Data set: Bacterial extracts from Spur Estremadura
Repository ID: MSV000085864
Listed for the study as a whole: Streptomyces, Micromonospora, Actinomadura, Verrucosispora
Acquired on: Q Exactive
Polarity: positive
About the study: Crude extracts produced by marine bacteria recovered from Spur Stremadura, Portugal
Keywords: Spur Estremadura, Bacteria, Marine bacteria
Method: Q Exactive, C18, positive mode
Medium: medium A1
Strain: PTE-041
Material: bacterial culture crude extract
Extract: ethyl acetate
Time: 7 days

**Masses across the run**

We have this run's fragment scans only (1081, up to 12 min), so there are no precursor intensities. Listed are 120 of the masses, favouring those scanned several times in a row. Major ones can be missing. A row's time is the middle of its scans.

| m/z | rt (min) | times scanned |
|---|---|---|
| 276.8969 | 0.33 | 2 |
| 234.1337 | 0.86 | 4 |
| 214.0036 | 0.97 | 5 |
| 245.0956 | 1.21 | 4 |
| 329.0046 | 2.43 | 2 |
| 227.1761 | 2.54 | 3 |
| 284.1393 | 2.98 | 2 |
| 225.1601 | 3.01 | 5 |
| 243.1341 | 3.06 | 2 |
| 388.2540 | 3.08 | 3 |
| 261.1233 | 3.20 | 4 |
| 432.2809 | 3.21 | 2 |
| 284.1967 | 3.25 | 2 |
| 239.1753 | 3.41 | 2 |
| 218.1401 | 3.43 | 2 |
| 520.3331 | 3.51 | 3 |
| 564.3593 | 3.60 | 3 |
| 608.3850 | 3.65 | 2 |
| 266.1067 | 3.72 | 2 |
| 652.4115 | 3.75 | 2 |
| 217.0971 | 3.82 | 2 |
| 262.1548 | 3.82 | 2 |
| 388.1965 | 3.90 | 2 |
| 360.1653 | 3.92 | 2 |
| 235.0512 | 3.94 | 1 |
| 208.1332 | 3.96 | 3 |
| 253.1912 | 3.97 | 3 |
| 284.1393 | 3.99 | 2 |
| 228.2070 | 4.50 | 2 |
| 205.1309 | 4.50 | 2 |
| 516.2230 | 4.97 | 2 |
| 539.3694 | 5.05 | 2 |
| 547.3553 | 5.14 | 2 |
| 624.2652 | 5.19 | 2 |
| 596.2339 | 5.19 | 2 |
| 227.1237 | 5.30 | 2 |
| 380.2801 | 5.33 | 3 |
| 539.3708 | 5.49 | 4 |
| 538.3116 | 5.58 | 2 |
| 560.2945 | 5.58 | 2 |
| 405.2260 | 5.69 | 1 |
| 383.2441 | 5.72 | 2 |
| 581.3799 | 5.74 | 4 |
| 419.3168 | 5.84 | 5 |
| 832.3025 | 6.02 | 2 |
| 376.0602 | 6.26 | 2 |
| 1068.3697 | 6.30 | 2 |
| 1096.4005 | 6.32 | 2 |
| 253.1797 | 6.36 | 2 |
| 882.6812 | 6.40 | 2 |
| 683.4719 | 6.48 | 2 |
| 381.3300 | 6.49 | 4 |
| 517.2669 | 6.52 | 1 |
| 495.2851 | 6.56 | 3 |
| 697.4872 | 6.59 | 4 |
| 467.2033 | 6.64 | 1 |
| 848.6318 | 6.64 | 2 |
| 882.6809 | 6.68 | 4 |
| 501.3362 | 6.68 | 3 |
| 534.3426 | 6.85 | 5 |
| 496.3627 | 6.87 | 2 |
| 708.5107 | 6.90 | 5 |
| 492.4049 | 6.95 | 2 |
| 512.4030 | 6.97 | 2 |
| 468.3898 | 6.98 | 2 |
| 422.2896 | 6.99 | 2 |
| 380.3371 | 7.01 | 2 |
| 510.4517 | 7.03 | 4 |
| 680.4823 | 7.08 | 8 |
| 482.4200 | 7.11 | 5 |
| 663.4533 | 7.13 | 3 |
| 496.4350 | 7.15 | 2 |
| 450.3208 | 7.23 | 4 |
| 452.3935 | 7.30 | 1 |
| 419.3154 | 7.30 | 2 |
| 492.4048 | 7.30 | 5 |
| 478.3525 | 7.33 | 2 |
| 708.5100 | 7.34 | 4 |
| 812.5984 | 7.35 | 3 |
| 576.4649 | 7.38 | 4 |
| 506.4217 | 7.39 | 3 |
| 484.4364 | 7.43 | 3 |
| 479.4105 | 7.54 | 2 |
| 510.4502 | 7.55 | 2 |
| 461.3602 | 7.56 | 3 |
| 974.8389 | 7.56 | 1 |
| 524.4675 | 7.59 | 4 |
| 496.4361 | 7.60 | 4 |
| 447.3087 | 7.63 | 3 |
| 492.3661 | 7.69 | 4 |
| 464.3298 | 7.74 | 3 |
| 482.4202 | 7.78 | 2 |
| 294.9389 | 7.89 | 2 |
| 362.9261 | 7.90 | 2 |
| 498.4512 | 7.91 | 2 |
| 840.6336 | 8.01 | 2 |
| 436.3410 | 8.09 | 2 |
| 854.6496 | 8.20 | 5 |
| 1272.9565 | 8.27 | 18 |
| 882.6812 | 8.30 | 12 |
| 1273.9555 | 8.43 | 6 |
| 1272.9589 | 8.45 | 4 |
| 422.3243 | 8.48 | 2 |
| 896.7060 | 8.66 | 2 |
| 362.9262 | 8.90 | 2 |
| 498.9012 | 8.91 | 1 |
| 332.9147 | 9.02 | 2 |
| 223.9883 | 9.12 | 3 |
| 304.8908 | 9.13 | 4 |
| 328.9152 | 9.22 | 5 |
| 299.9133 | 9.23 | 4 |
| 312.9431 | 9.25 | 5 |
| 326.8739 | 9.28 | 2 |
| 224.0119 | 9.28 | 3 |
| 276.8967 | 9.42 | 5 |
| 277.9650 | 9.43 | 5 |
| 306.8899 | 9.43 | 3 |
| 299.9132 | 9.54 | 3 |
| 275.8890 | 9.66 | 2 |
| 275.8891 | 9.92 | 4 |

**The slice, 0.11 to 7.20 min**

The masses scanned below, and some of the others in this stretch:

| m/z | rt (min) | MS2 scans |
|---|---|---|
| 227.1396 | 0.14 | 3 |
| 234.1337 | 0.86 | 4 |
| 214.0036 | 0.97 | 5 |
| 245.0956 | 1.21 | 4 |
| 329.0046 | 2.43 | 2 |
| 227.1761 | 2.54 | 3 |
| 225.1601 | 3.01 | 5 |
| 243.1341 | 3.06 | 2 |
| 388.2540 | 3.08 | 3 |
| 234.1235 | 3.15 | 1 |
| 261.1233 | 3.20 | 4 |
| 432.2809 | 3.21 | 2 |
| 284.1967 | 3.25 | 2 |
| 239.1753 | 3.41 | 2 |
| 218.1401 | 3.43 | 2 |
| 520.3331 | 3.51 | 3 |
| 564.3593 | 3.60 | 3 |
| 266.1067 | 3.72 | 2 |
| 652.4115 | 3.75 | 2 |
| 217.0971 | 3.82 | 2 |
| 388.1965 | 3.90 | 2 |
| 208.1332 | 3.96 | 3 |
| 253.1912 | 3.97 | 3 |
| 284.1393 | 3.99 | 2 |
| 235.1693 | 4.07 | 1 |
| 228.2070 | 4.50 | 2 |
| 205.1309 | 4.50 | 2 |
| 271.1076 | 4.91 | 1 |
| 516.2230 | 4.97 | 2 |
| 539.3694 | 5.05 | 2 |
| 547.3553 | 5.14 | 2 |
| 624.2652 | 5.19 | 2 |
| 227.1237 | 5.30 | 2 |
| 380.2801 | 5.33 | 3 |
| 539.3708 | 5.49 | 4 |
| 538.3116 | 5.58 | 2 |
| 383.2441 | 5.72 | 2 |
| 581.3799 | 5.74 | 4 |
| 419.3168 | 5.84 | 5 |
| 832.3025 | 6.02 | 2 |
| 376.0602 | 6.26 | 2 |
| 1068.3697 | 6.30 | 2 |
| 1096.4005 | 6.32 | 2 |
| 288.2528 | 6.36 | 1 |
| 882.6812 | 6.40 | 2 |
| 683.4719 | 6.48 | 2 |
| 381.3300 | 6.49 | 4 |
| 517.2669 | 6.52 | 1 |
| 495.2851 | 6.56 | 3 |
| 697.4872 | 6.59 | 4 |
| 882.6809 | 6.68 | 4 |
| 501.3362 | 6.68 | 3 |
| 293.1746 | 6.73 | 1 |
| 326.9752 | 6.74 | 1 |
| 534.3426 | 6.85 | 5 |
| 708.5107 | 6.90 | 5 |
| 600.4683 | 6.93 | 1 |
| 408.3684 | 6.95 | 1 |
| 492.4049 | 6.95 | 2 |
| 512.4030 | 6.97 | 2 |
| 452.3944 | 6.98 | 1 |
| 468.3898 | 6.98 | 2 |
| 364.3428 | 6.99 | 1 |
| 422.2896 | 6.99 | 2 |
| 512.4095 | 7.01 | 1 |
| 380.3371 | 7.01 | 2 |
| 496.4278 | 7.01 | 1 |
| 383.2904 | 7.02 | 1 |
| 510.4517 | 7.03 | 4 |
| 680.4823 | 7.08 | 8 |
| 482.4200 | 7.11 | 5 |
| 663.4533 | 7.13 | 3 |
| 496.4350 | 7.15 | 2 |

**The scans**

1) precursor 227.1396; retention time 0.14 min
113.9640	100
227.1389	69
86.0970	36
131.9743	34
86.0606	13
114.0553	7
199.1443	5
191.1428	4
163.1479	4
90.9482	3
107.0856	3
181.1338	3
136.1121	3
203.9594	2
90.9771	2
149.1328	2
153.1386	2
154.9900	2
C11H19N2O3+; most likely C11H18N2O3 as [M+H]+. No structure assigned. Much of the strong signal is not assigned to this ion.

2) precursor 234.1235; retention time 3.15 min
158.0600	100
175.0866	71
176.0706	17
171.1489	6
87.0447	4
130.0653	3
Ion formula probably C12H16N3O2+. Estimated probability 0.71.
Peak formulas, by exact mass: 176.0706: C10H10NO2+ (loss of C2H6N2); 175.0866: C10H11N2O+ (loss of C2H5NO); 158.0600: C10H8NO+ (loss of C2H8N2O); 87.0447: C4H7O2+

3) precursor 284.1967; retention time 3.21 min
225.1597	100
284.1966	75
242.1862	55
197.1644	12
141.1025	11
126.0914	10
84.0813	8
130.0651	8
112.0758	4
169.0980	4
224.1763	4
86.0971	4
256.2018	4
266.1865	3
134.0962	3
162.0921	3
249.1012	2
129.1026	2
C14H26N3O3+; most likely C14H25N3O3 as [M+H]+. No structure assigned. Estimated probability 0.73.
Peak formulas, by exact mass: 284.1966: C14H26N3O3+ precursor; 242.1862: C12H24N3O2+ (loss of C2H2O); 225.1597: C12H21N2O2+ (loss of C2H5NO); 197.1644: C11H21N2O+ (loss of C3H5NO2); 169.0980: C8H13N2O2+; 141.1025: C7H13N2O+; 130.0651: C9H8N+; 126.0914: C7H12NO+; 112.0758: C6H10NO+; 84.0813: C5H10N+
Structure candidates for C14H25N3O3 [M+H]+, most likely first: CC(=O)NCCCCC1NC(=O)C(CC(C)C)NC1=O (in silico) (13%); not listed (87%)

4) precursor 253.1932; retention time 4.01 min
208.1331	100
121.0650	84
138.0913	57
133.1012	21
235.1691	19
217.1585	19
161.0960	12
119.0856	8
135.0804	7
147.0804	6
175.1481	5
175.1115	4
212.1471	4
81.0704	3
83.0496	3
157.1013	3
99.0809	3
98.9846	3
Low-mass fragments fit 133.1012 C10H13+, 121.0650 C8H9O+, 119.0856 C9H11+.

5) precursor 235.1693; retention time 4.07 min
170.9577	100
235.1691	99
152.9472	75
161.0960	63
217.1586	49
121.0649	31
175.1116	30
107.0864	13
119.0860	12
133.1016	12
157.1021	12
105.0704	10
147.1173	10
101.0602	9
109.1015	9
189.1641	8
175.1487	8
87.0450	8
Composition C15H23O2+; not identified further. Estimated probability 1.00. Likely class: Prenol lipids.
Peak formulas, by exact mass: 235.1691: C15H23O2+ precursor; 217.1586: C15H21O+ (loss of H2O); 189.1641: C14H21+ (loss of CH2O2); 175.1487: C13H19+ (loss of C2H4O2); 175.1116: C12H15O+ (loss of C3H8O); 161.0960: C11H13O+ (loss of C4H10O); 157.1021: C12H13+; 147.1173: C11H15+ (loss of C4H8O2); 133.1016: C10H13+; 121.0649: C8H9O+; 119.0860: C9H11+; 109.1015: C8H13+; 107.0864: C8H11+; 105.0704: C8H9+; 101.0602: C5H9O2+; 87.0450: C4H7O2+

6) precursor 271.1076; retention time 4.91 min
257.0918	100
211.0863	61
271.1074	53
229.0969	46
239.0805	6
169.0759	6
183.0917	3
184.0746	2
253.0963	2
C15H15N2O3+; most likely C15H14N2O3 as [M+H]+. No structure assigned. Estimated probability 1.00.
Peak formulas, by exact mass: 271.1074: C15H15N2O3+ precursor; 257.0918: C14H13N2O3+ (loss of CH2); 229.0969: C13H13N2O2+ (loss of C2H2O); 211.0863: C13H11N2O+ (loss of C2H4O2); 169.0759: C11H9N2+
Structure candidates for C15H14N2O3 [M+H]+, most likely first: Sphecoline C, COC(=O)c1cc2c([nH]c3ccccc32)c(C(C)O)n1 (14%); COC(=O)c1cc2c([nH]c3ccccc32)c(CCO)n1 (in silico) (4%); not listed (82%)

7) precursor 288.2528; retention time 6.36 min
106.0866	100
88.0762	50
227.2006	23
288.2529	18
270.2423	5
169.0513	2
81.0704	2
[M+H]+ of C16H33NO3: Lauryl diethanolamide, CCCCCCCCCCCC(=O)N(CCO)CCO, or an isomer much like it. Estimated probability 0.99. Likely class: Fatty Acyls.
Peak formulas, by exact mass: 288.2529: C16H34NO3+ precursor; 270.2423: C16H32NO2+ (loss of H2O); 227.2006: C14H27O2+ (loss of C2H7NO); 106.0866: C4H12NO2+; 88.0762: C4H10NO+
Structure candidates for C16H33NO3 [M+H]+, most likely first: Lauryl diethanolamide, CCCCCCCCCCCC(=O)N(CCO)CCO (16%); not listed (84%)

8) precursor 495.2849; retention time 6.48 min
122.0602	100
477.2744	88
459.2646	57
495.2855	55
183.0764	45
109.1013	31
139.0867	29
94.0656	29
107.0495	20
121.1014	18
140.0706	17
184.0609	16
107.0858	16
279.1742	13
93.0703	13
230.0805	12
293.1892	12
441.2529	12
C29H39N2O5+; most likely C29H38N2O5 as [M+H]+. No structure assigned. Estimated probability 0.86.
Peak formulas, by exact mass: 495.2855: C29H39N2O5+ precursor; 477.2744: C29H37N2O4+ (loss of H2O); 459.2646: C29H35N2O3+ (loss of 2 H2O); 441.2529: C29H33N2O2+ (loss of 3 H2O); 279.1742: C20H23O+; 184.0609: C8H10NO4+; 183.0764: C8H11N2O3+; 140.0706: C7H10NO2+; 139.0867: C7H11N2O+; 122.0602: C7H8NO+; 121.1014: C9H13+; 109.1013: C8H13+; 107.0858: C8H11+; 107.0495: C7H7O+; 94.0656: C6H8N+; 93.0703: C7H9+

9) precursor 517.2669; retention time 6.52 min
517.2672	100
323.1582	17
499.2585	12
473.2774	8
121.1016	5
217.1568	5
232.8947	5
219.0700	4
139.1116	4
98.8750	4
Appears at about the same time as scan 8, and together they fit one molecule, C29H38N2O5, as [M+H]+ there and [M+Na]+ here. The ion is then C29H38N2NaO5+.
Peak formulas, by exact mass: 517.2672: C29H38N2NaO5+ precursor; 499.2585: C29H36N2NaO4+ (loss of H2O); 473.2774: C28H38N2NaO3+ (loss of CO2); 323.1582: C14H24N2NaO5+; 217.1568: C13H22NaO+; 139.1116: C9H15O+; 121.1016: C9H13+

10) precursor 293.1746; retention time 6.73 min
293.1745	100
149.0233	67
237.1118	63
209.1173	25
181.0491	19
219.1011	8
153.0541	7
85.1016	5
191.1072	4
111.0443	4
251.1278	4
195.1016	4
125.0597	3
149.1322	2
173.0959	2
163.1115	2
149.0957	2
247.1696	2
C17H25O4+; most likely C17H24O4 as [M+H]+. No structure assigned. Estimated probability 0.86.
Peak formulas, by exact mass: 293.1745: C17H25O4+ precursor; 251.1278: C14H19O4+ (loss of C3H6); 237.1118: C13H17O4+ (loss of C4H8); 219.1011: C13H15O3+ (loss of C4H10O); 209.1173: C12H17O3+ (loss of C5H8O); 195.1016: C11H15O3+ (loss of C6H10O); 191.1072: C12H15O2+; 181.0491: C9H9O4+; 153.0541: C8H9O3+; 149.0233: C8H5O3+; 125.0597: C7H9O2+; 111.0443: C6H7O2+; 85.1016: C6H13+

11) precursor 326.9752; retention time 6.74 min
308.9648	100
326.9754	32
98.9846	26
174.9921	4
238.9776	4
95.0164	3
Reads as inorganic or metal-containing ion. Estimated probability 0.65.

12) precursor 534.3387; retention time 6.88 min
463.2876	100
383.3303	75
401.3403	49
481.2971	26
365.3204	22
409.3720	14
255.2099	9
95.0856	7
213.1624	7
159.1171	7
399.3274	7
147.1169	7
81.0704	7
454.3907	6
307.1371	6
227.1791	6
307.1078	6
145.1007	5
Low-mass fragments fit 159.1171 C12H15+, 147.1169 C11H15+, 95.0856 C7H11+, 81.0704 C6H9+.

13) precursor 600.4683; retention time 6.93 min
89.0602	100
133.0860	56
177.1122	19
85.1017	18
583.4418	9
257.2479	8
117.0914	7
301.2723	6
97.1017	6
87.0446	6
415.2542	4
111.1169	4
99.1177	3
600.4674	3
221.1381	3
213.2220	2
C30H66NO10+; most likely C30H62O10 as [M+NH4]+. No structure assigned. Estimated probability 0.96. Likely class: Organooxygen compounds.
Peak formulas, by exact mass: 600.4674: C30H66NO10+ precursor; 583.4418: C30H63O10+ (loss of NH3); 415.2542: C18H39O10+; 257.2479: C16H33O2+; 177.1122: C8H17O4+; 133.0860: C6H13O3+; 117.0914: C6H13O2+; 111.1169: C8H15+; 97.1017: C7H13+; 89.0602: C4H9O2+; 87.0446: C4H7O2+; 85.1017: C6H13+
Structure candidates for C30H62O10 [M+NH4]+, most likely first: CCCCCCCCCCOCC(C)OCC(C)OCCOCCOCCOCCOCCOCCOCCO (51%); Polidocanol, CCCCCCCCCCCCOCCOCCOCCOCCOCCOCCOCCOCCOCCO (3%); not listed (46%)

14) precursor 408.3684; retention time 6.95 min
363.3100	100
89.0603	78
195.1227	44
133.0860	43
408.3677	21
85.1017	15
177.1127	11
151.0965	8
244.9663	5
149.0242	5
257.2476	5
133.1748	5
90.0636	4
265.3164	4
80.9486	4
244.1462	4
[M+NH4]+ of C22H46O5; a weak lead is 2-[2-[2-(2-tetradecoxyethoxy)ethoxy]ethoxy]ethanol, CCCCCCCCCCCCCCOCCOCCOCCOCCO or something close to it. Estimated probability 0.69. Likely class: Organooxygen compounds.
Peak formulas, by exact mass: 408.3677: C22H50NO5+ precursor; 363.3100: C20H43O5+ (loss of C2H7N); 195.1227: C8H19O5+; 151.0965: C6H15O4+; 85.1017: C6H13+

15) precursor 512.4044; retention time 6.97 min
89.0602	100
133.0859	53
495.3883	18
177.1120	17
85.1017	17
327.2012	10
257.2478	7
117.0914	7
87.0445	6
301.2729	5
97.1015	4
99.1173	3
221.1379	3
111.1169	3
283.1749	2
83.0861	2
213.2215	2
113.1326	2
Low-mass fragments fit 117.0914 C6H13O2+, 89.0602 C4H9O2+, 87.0445 C4H7O2+, 85.1017 C6H13+. Often a marker: 89.0602 (polyethylene glycol unit); isomers are possible.

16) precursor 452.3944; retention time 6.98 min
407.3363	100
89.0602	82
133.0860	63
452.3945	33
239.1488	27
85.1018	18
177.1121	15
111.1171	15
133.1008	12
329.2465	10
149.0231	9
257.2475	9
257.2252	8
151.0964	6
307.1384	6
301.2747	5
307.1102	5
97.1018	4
[M+NH4]+ of C24H50O6; a weak lead is CCCCCCCCCCCCCCOCCOCCOCCOCCOCCO or something close to it. Estimated probability 0.68. Likely class: Organooxygen compounds.
Peak formulas, by exact mass: 452.3945: C24H54NO6+ precursor; 407.3363: C22H47O6+ (loss of C2H7N); 239.1488: C10H23O6+; 151.0964: C6H15O4+; 133.1008: C10H13+; 111.1171: C8H15+; 97.1018: C7H13+; 85.1018: C6H13+

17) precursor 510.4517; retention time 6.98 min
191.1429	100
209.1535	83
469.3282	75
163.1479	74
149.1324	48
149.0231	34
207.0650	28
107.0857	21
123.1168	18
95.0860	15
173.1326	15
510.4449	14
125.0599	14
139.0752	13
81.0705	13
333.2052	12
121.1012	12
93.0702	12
C31H60NO4+; most likely C31H56O4 as [M+NH4]+. No structure assigned. Estimated probability 0.77.
Peak formulas, by exact mass: 209.1535: C13H21O2+; 191.1429: C13H19O+; 173.1326: C13H17+; 163.1479: C12H19+; 149.1324: C11H17+; 139.0752: C8H11O2+; 125.0599: C7H9O2+; 123.1168: C9H15+; 121.1012: C9H13+; 107.0857: C8H11+; 95.0860: C7H11+; 93.0702: C7H9+; 81.0705: C6H9+

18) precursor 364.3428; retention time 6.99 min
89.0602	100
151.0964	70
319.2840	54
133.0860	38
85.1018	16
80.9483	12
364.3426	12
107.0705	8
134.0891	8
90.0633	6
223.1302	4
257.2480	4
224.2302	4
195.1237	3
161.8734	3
[M+NH4]+ of C20H42O4; a weak lead is 2-[2-(2-tetradecoxyethoxy)ethoxy]ethanol, CCCCCCCCCCCCCCOCCOCCOCCO or something close to it. Estimated probability 0.51. Likely class: Organooxygen compounds.
Peak formulas, by exact mass: 364.3426: C20H46NO4+ precursor; 319.2840: C18H39O4+ (loss of C2H7N); 151.0964: C6H15O4+; 107.0705: C4H11O3+; 85.1018: C6H13+

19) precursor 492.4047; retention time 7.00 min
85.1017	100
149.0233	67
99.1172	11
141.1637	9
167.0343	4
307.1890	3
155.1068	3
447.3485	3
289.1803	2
C30H54NO4+; most likely C30H50O4 as [M+NH4]+. No structure assigned. Estimated probability 0.94. Likely class: Benzene and substituted derivatives.
Peak formulas, by exact mass: 167.0343: C8H7O4+; 149.0233: C8H5O3+; 141.1637: C10H21+; 99.1172: C7H15+; 85.1017: C6H13+
Structure candidates for C30H50O4 [M+NH4]+, most likely first: Diundecyl phthalate, CCCCCCCCCCCOC(=O)c1ccccc1C(=O)OCCCCCCCCCCC (4%); bis(9-methyldecyl) benzene-1,4-dicarboxylate, CC(C)CCCCCCCCOC(=O)c1ccc(C(=O)OCCCCCCCCC(C)C)cc1 (3%); CCCCCCCCCCCCOC(=O)c1ccc(C(=O)OCCCCCCCCCC)cc1 (in silico) (3%); not listed (90%)

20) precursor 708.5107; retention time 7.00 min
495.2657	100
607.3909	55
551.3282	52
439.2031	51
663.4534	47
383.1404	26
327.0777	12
Tentative formulas, best first: C46H66N3O3+, score 0.23. Neutral losses: C2H7N to 663.4534.

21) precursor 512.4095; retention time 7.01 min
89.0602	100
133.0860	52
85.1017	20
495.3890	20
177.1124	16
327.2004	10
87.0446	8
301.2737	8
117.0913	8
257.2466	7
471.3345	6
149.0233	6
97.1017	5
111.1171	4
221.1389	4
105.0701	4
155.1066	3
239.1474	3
Formula C33H50O3 ([M+NH4]+), rings plus double bonds: 9. No structure assigned.
Peak formulas, by exact mass: 301.2737: C18H37O3+; 149.0233: C8H5O3+; 117.0913: C6H13O2+; 111.1171: C8H15+; 97.1017: C7H13+; 87.0446: C4H7O2+; 85.1017: C6H13+

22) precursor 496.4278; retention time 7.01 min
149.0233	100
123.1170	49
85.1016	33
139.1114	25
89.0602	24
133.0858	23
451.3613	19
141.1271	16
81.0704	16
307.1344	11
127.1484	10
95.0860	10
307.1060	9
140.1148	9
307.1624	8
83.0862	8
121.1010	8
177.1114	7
Low-mass fragments fit 127.1484 C9H19+, 123.1170 C9H15+, 121.1010 C9H13+, 95.0860 C7H11+, 89.0602 C4H9O2+, 85.1016 C6H13+, 83.0862 C6H11+, 81.0704 C6H9+. Often a marker: 89.0602 (polyethylene glycol unit); isomers are possible.

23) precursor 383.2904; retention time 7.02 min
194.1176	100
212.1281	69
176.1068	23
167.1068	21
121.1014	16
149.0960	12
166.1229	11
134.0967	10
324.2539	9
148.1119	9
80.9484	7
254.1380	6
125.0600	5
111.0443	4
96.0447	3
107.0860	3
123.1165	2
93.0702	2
C21H39N2O4+; most likely C21H35NO4 as [M+NH4]+. No structure assigned. Estimated probability 0.98.
Peak formulas, by exact mass: 324.2539: C19H34NO3+ (loss of C2H5NO); 212.1281: C11H18NO3+; 194.1176: C11H16NO2+; 176.1068: C11H14NO+; 167.1068: C10H15O2+; 166.1229: C10H16NO+; 149.0960: C10H13O+; 148.1119: C10H14N+; 134.0967: C9H12N+; 125.0600: C7H9O2+; 121.1014: C9H13+; 111.0443: C6H7O2+

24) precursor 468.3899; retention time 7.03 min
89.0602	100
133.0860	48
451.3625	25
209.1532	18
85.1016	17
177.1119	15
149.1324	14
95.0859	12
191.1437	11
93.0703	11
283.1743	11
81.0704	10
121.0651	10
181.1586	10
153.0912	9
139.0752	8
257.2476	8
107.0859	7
C24H54NO7+; most likely C24H50O7 as [M+NH4]+. No structure assigned. Estimated probability 0.80. Likely class: Organooxygen compounds. A better scan would help confirm this.
Peak formulas, by exact mass: 451.3625: C24H51O7+ (loss of NH3); 257.2476: C16H33O2+; 209.1532: C13H21O2+; 191.1437: C13H19O+; 181.1586: C12H21O+; 153.0912: C9H13O2+; 149.1324: C11H17+; 139.0752: C8H11O2+; 121.0651: C8H9O+; 107.0859: C8H11+; 95.0859: C7H11+; 93.0703: C7H9+; 85.1016: C6H13+; 81.0704: C6H9+
Structure candidates for C24H50O7 [M+NH4]+, most likely first: Hexaethylene glycol monododecyl ether, CCCCCCCCCCCCOCCOCCOCCOCCOCCOCCO (38%); not listed (62%)

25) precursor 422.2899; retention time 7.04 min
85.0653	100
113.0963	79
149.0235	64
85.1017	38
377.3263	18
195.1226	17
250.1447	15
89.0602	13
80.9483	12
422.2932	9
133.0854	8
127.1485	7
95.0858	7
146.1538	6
Ion formula probably C24H40NO5+. Estimated probability 0.80.
Peak formulas, by exact mass: 422.2932: C24H40NO5+ precursor; 250.1447: C14H20NO3+; 195.1226: C8H19O5+; 149.0235: C8H5O3+; 127.1485: C9H19+; 113.0963: C7H13O+; 95.0858: C7H11+; 85.1017: C6H13+; 85.0653: C5H9O+

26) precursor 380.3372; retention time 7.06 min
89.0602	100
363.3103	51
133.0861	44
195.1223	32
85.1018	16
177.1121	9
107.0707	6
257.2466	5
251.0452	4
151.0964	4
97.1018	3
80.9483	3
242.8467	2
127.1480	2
[M+NH4]+ of C20H42O5; probably 3,6,9,12-Tetraoxatetracosan-1-ol, CCCCCCCCCCCCOCCOCCOCCOCCO or a near isomer. Estimated probability 0.73. Likely class: Organooxygen compounds.
Peak formulas, by exact mass: 363.3103: C20H43O5+ (loss of NH3); 195.1223: C8H19O5+; 151.0964: C6H15O4+; 107.0707: C4H11O3+; 85.1018: C6H13+

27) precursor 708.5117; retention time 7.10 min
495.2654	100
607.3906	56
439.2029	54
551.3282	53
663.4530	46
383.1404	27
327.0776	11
Tentative formulas, best first: C44H71NO4P+, score 0.09. Neutral losses: C2H7N to 663.4530.

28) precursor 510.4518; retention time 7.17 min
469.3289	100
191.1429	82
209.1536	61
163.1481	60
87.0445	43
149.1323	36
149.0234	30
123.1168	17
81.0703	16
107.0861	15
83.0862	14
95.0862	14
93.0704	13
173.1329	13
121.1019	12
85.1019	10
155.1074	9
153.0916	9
C31H60NO4+; most likely C31H56O4 as [M+NH4]+. No structure assigned. Estimated probability 0.77.
Peak formulas, by exact mass: 209.1536: C13H21O2+; 191.1429: C13H19O+; 173.1329: C13H17+; 163.1481: C12H19+; 155.1074: C9H15O2+; 153.0916: C9H13O2+; 149.1323: C11H17+; 123.1168: C9H15+; 121.1019: C9H13+; 107.0861: C8H11+; 95.0862: C7H11+; 93.0704: C7H9+; 87.0445: C4H7O2+; 85.1019: C6H13+; 83.0862: C6H11+; 81.0703: C6H9+

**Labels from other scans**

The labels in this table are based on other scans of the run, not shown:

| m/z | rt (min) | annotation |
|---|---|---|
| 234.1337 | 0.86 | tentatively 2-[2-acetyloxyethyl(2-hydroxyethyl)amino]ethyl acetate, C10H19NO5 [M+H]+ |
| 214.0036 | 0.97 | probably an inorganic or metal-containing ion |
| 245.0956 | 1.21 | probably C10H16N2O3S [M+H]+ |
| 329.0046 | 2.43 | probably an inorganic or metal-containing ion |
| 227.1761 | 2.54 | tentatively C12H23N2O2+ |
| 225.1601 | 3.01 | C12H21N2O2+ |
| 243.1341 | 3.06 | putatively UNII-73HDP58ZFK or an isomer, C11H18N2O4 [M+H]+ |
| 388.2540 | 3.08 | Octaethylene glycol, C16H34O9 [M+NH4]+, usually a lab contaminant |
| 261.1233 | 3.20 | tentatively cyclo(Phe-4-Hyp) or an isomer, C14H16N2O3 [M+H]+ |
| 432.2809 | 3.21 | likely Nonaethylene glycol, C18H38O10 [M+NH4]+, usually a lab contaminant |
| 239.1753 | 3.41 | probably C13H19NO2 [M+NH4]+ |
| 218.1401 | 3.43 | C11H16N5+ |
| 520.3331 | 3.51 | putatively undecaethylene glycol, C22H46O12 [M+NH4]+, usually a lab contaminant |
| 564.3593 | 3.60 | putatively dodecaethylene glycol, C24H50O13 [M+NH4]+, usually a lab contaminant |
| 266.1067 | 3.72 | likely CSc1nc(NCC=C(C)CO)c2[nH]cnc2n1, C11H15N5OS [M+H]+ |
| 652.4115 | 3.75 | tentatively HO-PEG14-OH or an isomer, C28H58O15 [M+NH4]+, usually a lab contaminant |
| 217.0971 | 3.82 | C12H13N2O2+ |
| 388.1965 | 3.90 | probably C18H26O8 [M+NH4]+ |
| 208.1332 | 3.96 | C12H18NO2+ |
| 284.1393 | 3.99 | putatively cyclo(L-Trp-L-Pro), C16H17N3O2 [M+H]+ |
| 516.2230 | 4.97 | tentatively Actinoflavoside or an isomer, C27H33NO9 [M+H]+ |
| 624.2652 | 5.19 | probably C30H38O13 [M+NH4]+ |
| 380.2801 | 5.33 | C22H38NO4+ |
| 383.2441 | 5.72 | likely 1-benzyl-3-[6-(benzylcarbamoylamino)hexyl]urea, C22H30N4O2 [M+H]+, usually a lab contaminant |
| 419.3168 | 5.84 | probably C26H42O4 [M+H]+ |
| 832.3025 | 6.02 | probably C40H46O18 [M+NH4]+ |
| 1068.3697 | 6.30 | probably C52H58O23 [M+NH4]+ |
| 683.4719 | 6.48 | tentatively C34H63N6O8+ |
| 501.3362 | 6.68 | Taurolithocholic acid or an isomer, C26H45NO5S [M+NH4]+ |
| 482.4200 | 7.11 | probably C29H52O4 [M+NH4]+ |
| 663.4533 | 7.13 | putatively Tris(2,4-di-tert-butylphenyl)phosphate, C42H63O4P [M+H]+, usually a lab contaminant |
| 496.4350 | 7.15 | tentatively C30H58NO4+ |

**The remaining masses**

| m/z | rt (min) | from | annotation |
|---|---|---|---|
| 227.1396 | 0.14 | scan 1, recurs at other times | probably C11H18N2O3 [M+H]+ (the spectrum may be mixed) (perhaps background, or a peak's tail) |
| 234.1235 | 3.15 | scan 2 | tentatively C12H16N3O2+ |
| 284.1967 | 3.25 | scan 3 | probably C14H25N3O3 [M+H]+ |
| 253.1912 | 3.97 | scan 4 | unknown |
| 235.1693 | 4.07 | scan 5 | C15H23O2+ |
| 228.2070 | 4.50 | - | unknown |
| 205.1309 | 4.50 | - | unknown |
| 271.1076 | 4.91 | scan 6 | probably C15H14N2O3 [M+H]+ |
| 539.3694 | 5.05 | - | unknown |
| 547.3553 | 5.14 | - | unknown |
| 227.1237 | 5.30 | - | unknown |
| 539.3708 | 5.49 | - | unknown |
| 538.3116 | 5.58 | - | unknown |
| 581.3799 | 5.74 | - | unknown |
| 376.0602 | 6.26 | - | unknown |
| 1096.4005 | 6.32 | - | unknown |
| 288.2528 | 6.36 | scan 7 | Lauryl diethanolamide or an isomer, C16H33NO3 [M+H]+, usually a lab contaminant |
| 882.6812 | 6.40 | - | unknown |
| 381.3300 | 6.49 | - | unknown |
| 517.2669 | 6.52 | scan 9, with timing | probably [M+Na]+ of the molecule that gives 495.2851 (C29H38N2O5) |
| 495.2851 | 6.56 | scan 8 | probably C29H38N2O5 [M+H]+ |
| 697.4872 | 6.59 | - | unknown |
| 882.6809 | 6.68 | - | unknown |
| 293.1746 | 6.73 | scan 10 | probably C17H24O4 [M+H]+ |
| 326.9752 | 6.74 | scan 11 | probably an inorganic or metal-containing ion |
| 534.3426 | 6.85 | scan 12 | unknown |
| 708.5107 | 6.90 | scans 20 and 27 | unknown |
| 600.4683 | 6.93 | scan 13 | probably C30H62O10 [M+NH4]+ |
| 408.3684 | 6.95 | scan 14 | tentatively 2-[2-[2-(2-tetradecoxyethoxy)ethoxy]ethoxy]ethanol or an isomer, C22H46O5 [M+NH4]+, usually a lab contaminant |
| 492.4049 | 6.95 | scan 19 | probably C30H50O4 [M+NH4]+ |
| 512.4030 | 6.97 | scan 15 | unknown |
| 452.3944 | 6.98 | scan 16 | tentatively CCCCCCCCCCCCCCOCCOCCOCCOCCOCCO or an isomer, C24H50O6 [M+NH4]+, usually a lab contaminant |
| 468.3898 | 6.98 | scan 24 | probably C24H50O7 [M+NH4]+ |
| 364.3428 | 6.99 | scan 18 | tentatively 2-[2-(2-tetradecoxyethoxy)ethoxy]ethanol or an isomer, C20H42O4 [M+NH4]+, usually a lab contaminant |
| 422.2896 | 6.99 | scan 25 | tentatively C24H40NO5+ |
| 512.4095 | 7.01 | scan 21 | probably C33H50O3 [M+NH4]+ |
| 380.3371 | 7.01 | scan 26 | likely 3,6,9,12-Tetraoxatetracosan-1-ol or an isomer, C20H42O5 [M+NH4]+, usually a lab contaminant |
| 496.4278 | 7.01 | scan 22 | unknown |
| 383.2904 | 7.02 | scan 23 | probably C21H35NO4 [M+NH4]+ |
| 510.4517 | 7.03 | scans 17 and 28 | probably C31H56O4 [M+NH4]+ |
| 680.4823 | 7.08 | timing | probably [M+NH4]+ of the molecule that gives 663.4533 (putatively Tris(2,4-di-tert-butylphenyl)phosphate), usually a lab contaminant |

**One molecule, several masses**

- At 6.56 min, 2 masses probably come from one molecule, C29H38N2O5: 495.2851 [M+H]+ and 517.2669 [M+Na]+.
- At 7.13 min, 2 masses probably come from one molecule, putatively Tris(2,4-di-tert-butylphenyl)phosphate (C42H63O4P), usually a lab contaminant: 663.4533 [M+H]+ and 680.4823 [M+NH4]+.